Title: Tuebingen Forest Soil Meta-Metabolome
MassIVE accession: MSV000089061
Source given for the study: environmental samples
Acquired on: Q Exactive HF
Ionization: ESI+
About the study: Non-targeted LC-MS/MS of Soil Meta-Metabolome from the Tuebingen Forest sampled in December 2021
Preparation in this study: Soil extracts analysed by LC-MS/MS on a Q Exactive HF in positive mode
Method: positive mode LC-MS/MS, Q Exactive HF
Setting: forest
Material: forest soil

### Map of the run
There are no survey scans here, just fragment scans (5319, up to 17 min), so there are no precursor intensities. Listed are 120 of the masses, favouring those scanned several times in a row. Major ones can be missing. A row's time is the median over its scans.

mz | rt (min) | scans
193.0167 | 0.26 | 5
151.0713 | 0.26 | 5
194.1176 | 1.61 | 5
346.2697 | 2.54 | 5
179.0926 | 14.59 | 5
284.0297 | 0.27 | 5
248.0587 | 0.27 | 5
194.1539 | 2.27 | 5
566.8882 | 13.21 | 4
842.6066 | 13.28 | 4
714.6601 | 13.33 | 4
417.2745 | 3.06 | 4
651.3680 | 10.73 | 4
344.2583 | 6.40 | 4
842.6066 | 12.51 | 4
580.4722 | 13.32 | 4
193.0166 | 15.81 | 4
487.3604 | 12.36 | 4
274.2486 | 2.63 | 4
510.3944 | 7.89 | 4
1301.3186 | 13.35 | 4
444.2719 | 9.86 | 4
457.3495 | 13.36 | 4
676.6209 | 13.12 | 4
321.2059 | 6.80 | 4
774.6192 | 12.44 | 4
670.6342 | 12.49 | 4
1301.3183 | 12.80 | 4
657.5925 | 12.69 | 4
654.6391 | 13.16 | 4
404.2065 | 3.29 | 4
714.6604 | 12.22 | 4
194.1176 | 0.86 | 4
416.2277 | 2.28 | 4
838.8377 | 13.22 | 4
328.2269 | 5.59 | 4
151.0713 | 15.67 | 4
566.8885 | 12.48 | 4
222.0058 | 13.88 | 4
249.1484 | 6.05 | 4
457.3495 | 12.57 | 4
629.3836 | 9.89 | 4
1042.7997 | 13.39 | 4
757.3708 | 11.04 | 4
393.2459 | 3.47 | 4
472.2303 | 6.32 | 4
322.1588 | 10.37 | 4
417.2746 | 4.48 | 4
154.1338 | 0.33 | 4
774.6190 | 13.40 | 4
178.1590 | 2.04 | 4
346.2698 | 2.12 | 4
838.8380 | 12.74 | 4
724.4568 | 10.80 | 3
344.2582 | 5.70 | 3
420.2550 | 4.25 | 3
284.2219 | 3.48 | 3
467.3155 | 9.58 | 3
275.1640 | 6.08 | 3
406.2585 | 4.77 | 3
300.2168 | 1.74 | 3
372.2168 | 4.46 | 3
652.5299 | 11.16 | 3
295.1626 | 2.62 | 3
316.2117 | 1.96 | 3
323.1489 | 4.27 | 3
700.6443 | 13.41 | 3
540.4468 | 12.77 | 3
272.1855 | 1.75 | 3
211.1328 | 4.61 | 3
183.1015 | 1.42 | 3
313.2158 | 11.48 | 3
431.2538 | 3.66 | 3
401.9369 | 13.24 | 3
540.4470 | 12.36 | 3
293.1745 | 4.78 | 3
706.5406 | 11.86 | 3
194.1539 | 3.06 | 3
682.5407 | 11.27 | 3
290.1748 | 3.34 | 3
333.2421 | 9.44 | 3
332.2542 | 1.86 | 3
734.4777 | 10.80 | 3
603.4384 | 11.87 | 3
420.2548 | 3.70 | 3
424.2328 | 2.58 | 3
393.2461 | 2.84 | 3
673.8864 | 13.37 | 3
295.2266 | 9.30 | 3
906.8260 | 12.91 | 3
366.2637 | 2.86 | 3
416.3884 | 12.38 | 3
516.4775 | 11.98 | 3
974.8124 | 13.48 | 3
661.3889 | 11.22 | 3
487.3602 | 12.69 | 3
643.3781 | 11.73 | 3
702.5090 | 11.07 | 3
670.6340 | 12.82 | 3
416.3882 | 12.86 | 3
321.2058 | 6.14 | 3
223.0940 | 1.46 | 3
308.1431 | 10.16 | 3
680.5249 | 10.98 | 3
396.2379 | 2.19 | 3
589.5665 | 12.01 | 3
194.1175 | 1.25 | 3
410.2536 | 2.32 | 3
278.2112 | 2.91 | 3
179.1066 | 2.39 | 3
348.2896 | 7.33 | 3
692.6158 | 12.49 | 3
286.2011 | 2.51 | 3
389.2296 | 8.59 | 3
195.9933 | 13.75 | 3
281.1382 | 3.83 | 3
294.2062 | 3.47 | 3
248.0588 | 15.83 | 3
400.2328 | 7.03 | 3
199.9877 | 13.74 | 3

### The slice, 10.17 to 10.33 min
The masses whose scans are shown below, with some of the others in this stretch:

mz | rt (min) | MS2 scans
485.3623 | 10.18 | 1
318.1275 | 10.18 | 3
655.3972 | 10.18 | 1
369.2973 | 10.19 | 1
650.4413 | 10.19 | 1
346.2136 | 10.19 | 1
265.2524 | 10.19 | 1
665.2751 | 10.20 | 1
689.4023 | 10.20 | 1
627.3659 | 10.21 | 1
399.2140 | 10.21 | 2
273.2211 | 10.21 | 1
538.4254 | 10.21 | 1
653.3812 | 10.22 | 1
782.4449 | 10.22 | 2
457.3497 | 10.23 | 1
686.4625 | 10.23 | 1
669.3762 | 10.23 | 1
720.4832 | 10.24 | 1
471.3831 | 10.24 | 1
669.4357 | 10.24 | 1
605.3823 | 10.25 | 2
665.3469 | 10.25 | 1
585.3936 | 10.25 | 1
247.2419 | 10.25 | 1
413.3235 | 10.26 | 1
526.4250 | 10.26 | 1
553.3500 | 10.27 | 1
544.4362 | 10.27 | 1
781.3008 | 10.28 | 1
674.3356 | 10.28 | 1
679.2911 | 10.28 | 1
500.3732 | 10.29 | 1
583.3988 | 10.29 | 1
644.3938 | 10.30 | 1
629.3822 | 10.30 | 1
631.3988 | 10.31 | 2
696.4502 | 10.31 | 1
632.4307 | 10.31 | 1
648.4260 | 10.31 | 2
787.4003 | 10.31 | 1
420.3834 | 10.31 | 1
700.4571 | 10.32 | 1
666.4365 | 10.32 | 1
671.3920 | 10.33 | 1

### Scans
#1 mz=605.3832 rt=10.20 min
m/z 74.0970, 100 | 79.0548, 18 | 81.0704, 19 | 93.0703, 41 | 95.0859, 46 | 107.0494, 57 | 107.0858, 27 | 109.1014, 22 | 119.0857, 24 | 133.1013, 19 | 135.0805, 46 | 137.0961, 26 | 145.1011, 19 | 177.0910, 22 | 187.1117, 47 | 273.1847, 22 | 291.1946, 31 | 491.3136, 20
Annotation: Low-mass fragments fit 135.0805 C9H11O+, 107.0494 C7H7O+, 95.0859 C7H11+, 93.0703 C7H9+, 74.0970 C4H12N+. Formula: undetermined. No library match.

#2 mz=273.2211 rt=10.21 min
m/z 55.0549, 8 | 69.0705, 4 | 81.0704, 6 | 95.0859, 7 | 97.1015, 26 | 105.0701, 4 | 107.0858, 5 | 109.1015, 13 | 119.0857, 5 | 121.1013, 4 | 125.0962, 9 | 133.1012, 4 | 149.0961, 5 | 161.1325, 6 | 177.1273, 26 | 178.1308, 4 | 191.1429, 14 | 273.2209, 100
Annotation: Composition C19H29O+; not identified further. (p = 0.99)

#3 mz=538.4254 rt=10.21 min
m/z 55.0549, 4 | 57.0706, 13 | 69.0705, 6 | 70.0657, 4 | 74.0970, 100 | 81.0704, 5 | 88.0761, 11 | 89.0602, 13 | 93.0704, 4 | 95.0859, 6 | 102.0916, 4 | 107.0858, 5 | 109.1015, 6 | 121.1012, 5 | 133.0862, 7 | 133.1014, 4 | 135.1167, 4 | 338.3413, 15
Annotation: Composition C35H56NO3+; not identified further. (p = 0.94)

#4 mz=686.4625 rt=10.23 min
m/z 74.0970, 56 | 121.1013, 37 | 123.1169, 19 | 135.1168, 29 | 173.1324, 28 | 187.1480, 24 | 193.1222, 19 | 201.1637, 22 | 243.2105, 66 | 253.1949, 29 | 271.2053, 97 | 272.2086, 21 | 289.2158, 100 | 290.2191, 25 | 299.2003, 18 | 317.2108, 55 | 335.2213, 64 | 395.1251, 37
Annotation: Ion formula probably C40H64NO8+. Another ion of the same compound would help confirm this. (p = 0.77)

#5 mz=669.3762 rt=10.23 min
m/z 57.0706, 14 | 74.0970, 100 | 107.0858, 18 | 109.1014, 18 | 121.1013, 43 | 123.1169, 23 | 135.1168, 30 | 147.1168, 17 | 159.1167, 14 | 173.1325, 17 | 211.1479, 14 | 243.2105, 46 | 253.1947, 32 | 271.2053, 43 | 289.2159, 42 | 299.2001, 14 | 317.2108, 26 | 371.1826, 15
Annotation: Low-mass fragments fit 109.1014 C8H13+, 107.0858 C8H11+, 74.0970 C4H12N+. Formula: undetermined. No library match.

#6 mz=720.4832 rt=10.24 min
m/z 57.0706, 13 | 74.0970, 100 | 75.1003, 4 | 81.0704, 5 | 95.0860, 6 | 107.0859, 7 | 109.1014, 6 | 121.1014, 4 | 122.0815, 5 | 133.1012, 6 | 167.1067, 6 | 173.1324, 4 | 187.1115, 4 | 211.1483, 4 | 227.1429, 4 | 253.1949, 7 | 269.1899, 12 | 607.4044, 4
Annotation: Low-mass fragments fit 109.1014 C8H13+, 107.0859 C8H11+, 95.0860 C7H11+. Tentative formulas, best first: C44H66NO7+, score 0.36. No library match.

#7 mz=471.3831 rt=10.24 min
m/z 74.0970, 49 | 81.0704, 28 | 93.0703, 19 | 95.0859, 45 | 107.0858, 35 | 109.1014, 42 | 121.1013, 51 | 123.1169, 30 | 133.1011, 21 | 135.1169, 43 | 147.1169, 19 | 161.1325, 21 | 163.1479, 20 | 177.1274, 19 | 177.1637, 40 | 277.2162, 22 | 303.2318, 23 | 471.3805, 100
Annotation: Low-mass fragments fit 109.1014 C8H13+, 107.0858 C8H11+, 95.0859 C7H11+, 81.0704 C6H9+, 74.0970 C4H12N+. Formula: undetermined. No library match.

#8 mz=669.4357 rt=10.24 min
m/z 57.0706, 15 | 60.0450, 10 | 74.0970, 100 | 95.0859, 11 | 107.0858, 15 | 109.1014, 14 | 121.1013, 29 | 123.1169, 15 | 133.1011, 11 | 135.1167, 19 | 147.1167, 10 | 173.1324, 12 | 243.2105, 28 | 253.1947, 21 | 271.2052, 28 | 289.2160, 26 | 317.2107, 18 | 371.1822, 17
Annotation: Ion formula probably C40H61O8+. (p = 0.79)

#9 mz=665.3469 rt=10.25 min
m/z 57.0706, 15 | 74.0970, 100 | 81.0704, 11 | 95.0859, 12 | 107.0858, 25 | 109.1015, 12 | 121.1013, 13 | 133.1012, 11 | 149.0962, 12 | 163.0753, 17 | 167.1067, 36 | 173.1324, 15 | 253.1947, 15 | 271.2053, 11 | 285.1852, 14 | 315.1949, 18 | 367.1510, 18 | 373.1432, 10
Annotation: Low-mass fragments fit 109.1015 C8H13+, 107.0858 C8H11+, 95.0859 C7H11+, 81.0704 C6H9+. Formula: undetermined. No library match.

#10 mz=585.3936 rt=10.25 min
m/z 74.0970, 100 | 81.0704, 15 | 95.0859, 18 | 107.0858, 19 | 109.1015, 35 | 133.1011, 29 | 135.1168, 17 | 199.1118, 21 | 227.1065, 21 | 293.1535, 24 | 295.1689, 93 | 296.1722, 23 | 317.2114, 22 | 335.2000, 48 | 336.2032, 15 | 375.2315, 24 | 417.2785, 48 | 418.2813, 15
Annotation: Low-mass fragments fit 109.1015 C8H13+, 107.0858 C8H11+, 95.0859 C7H11+, 81.0704 C6H9+, 74.0970 C4H12N+. Formula: undetermined. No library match.

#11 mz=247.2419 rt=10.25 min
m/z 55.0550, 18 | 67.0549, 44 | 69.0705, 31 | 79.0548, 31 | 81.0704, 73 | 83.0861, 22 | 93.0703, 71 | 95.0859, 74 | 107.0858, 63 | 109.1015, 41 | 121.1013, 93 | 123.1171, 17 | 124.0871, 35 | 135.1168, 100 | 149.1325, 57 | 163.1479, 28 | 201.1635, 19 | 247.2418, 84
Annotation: Composition C18H31+; not identified further. (p = 1.00)

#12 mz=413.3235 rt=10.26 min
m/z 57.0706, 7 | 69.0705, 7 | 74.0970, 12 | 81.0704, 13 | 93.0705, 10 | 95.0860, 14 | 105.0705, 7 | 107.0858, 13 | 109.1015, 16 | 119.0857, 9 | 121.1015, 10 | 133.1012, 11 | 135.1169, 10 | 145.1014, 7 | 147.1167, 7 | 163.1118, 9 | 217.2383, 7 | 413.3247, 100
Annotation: Tentatively 2-[2-[2-(2-tetradecoxyethoxy)ethoxy]ethoxy]ethanol, CCCCCCCCCCCCCCOCCOCCOCCOCCO or a related isomer (C22H46O5, [M+Na]+). (p = 0.58) Likely class: Organooxygen compounds. Another ion of the same compound would help confirm this.

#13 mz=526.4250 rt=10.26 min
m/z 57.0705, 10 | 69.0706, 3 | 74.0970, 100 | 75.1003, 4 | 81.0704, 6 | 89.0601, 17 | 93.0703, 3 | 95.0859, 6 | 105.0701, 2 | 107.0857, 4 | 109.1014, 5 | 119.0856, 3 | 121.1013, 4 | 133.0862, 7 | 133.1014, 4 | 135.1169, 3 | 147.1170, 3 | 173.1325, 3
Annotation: Composition C34H56NO3+; not identified further. (p = 0.97)

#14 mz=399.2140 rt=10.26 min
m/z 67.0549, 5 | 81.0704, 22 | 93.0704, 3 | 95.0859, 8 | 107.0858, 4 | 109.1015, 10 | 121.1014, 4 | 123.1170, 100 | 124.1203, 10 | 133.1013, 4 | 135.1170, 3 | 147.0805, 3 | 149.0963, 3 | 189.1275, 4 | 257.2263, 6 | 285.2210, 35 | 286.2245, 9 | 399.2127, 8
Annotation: C22H32NaO5+; most likely C22H32O5 as [M+Na]+. No structure assigned. A better scan would help confirm this. (p = 0.89)

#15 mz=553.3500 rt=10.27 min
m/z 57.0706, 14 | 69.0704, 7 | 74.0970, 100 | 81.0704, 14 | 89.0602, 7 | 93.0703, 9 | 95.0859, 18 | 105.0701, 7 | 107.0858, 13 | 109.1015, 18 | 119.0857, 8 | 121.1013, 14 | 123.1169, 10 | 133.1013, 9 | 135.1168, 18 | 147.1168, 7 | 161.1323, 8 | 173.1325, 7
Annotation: Ion formula probably C32H50NaO6+. Another ion of the same compound would help confirm this. (p = 0.72)

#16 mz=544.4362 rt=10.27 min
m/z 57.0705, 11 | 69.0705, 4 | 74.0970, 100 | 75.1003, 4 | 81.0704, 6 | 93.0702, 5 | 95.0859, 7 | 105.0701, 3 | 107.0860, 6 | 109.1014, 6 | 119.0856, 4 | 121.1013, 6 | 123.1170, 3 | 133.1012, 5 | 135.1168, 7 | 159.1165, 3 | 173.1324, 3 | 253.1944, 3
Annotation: Composition C34H58NO4+; not identified further. (p = 0.99)

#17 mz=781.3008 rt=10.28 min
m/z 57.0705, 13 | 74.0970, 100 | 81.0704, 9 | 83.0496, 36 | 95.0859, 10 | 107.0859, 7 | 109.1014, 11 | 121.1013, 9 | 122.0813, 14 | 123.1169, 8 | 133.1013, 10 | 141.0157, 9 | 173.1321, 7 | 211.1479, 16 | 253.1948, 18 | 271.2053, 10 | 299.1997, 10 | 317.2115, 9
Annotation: Low-mass fragments fit 122.0813 C4H12NO3+, 109.1014 C8H13+, 95.0859 C7H11+, 83.0496 C5H7O+, 74.0970 C4H12N+. Formula: undetermined. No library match.

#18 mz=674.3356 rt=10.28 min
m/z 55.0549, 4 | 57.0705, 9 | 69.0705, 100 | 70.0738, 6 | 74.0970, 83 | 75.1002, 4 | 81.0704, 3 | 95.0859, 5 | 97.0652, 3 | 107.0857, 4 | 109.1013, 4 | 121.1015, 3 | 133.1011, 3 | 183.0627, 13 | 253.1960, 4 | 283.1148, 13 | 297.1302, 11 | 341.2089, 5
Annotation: Low-mass fragments fit 95.0859 C7H11+, 74.0970 C4H12N+. Formula: undetermined. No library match.

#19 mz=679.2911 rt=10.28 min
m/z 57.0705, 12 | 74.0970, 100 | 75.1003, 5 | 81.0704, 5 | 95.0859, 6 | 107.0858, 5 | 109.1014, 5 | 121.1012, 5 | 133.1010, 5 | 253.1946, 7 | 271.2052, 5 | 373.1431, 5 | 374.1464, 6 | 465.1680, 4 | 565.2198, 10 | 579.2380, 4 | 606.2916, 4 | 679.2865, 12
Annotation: Low-mass fragments fit 107.0858 C8H11+, 95.0859 C7H11+, 81.0704 C6H9+, 74.0970 C4H12N+. Formula: undetermined. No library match.

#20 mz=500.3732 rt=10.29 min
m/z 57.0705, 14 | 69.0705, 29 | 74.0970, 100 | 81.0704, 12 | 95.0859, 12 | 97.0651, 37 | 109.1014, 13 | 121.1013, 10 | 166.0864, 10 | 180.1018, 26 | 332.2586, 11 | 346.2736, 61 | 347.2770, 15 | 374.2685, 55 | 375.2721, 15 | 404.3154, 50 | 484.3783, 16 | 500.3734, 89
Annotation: Ion formula probably C31H50NO4+. (p = 0.82)

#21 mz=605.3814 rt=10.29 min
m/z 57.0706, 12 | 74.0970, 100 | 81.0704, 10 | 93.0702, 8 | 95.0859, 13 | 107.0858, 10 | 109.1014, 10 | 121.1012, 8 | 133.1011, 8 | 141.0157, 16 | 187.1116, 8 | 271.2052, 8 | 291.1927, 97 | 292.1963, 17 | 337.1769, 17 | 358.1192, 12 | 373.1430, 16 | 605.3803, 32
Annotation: Low-mass fragments fit 109.1014 C8H13+, 107.0858 C8H11+, 95.0859 C7H11+, 81.0704 C6H9+, 74.0970 C4H12N+. Formula: undetermined. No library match.

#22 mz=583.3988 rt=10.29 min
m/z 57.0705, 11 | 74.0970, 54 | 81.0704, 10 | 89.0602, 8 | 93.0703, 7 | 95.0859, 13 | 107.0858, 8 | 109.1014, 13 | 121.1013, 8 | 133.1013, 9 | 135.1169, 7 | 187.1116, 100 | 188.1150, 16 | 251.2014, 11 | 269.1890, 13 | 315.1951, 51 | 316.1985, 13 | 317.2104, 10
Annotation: Low-mass fragments fit 109.1014 C8H13+, 95.0859 C7H11+, 89.0602 C4H9O2+, 81.0704 C6H9+, 74.0970 C4H12N+. Formula: undetermined. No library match.

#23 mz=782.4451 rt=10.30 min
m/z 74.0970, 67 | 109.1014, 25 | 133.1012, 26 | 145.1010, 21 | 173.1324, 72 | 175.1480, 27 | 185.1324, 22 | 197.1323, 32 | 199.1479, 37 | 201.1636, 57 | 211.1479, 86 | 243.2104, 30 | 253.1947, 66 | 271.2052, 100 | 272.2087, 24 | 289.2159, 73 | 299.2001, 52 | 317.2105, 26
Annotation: Low-mass fragments fit 109.1014 C8H13+, 74.0970 C4H12N+. Formula: undetermined. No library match.

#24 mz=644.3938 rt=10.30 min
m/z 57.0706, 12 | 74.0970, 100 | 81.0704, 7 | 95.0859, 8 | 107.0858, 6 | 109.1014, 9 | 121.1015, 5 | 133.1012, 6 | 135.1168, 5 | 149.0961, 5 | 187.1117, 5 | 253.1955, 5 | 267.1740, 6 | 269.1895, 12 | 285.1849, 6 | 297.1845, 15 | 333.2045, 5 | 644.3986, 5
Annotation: Low-mass fragments fit 109.1014 C8H13+, 107.0858 C8H11+, 95.0859 C7H11+, 81.0704 C6H9+, 74.0970 C4H12N+. Formula: undetermined. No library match.

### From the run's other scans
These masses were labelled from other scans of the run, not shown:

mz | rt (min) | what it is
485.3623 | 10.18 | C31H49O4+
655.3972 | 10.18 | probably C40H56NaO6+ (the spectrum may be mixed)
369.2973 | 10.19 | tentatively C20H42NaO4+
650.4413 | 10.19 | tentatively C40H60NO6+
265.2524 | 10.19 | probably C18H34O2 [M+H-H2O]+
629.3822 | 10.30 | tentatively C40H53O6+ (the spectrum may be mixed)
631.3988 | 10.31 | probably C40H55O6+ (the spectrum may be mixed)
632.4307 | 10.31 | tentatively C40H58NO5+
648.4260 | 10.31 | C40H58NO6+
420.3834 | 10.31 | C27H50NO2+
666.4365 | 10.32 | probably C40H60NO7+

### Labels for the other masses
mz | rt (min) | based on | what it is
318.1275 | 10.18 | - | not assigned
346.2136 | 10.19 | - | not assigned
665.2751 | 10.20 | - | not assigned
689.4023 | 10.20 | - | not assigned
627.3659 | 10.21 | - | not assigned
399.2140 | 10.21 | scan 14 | probably C22H32O5 [M+Na]+
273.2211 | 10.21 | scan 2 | C19H29O+
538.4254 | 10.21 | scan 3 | C35H56NO3+
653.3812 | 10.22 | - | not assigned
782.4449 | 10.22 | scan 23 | not assigned
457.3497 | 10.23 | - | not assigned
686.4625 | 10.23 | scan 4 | tentatively C40H64NO8+
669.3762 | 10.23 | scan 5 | not assigned
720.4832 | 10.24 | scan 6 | not assigned
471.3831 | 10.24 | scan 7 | not assigned
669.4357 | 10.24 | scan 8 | tentatively C40H61O8+
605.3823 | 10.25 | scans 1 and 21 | not assigned
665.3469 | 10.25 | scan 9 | not assigned
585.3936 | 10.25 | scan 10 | not assigned
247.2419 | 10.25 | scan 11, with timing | probably [M+H-2H2O]+ of the molecule that gives 265.2524 (C18H34O2)
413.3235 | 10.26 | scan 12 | tentatively 2-[2-[2-(2-tetradecoxyethoxy)ethoxy]ethoxy]ethanol or an isomer, C22H46O5 [M+Na]+, usually a lab contaminant
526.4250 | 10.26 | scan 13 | C34H56NO3+
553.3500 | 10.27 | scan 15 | tentatively C32H50NaO6+
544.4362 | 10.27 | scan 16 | C34H58NO4+
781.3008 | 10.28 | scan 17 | not assigned
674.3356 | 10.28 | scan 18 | not assigned
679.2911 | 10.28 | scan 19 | not assigned
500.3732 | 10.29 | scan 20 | tentatively C31H50NO4+
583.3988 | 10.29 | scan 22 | not assigned
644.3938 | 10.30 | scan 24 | not assigned
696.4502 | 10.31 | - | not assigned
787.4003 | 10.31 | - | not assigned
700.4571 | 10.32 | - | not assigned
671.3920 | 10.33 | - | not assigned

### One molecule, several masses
- At 10.19 min, 2 masses probably come from one molecule, C18H34O2: 265.2524 [M+H-H2O]+ and 247.2419 [M+H-2H2O]+.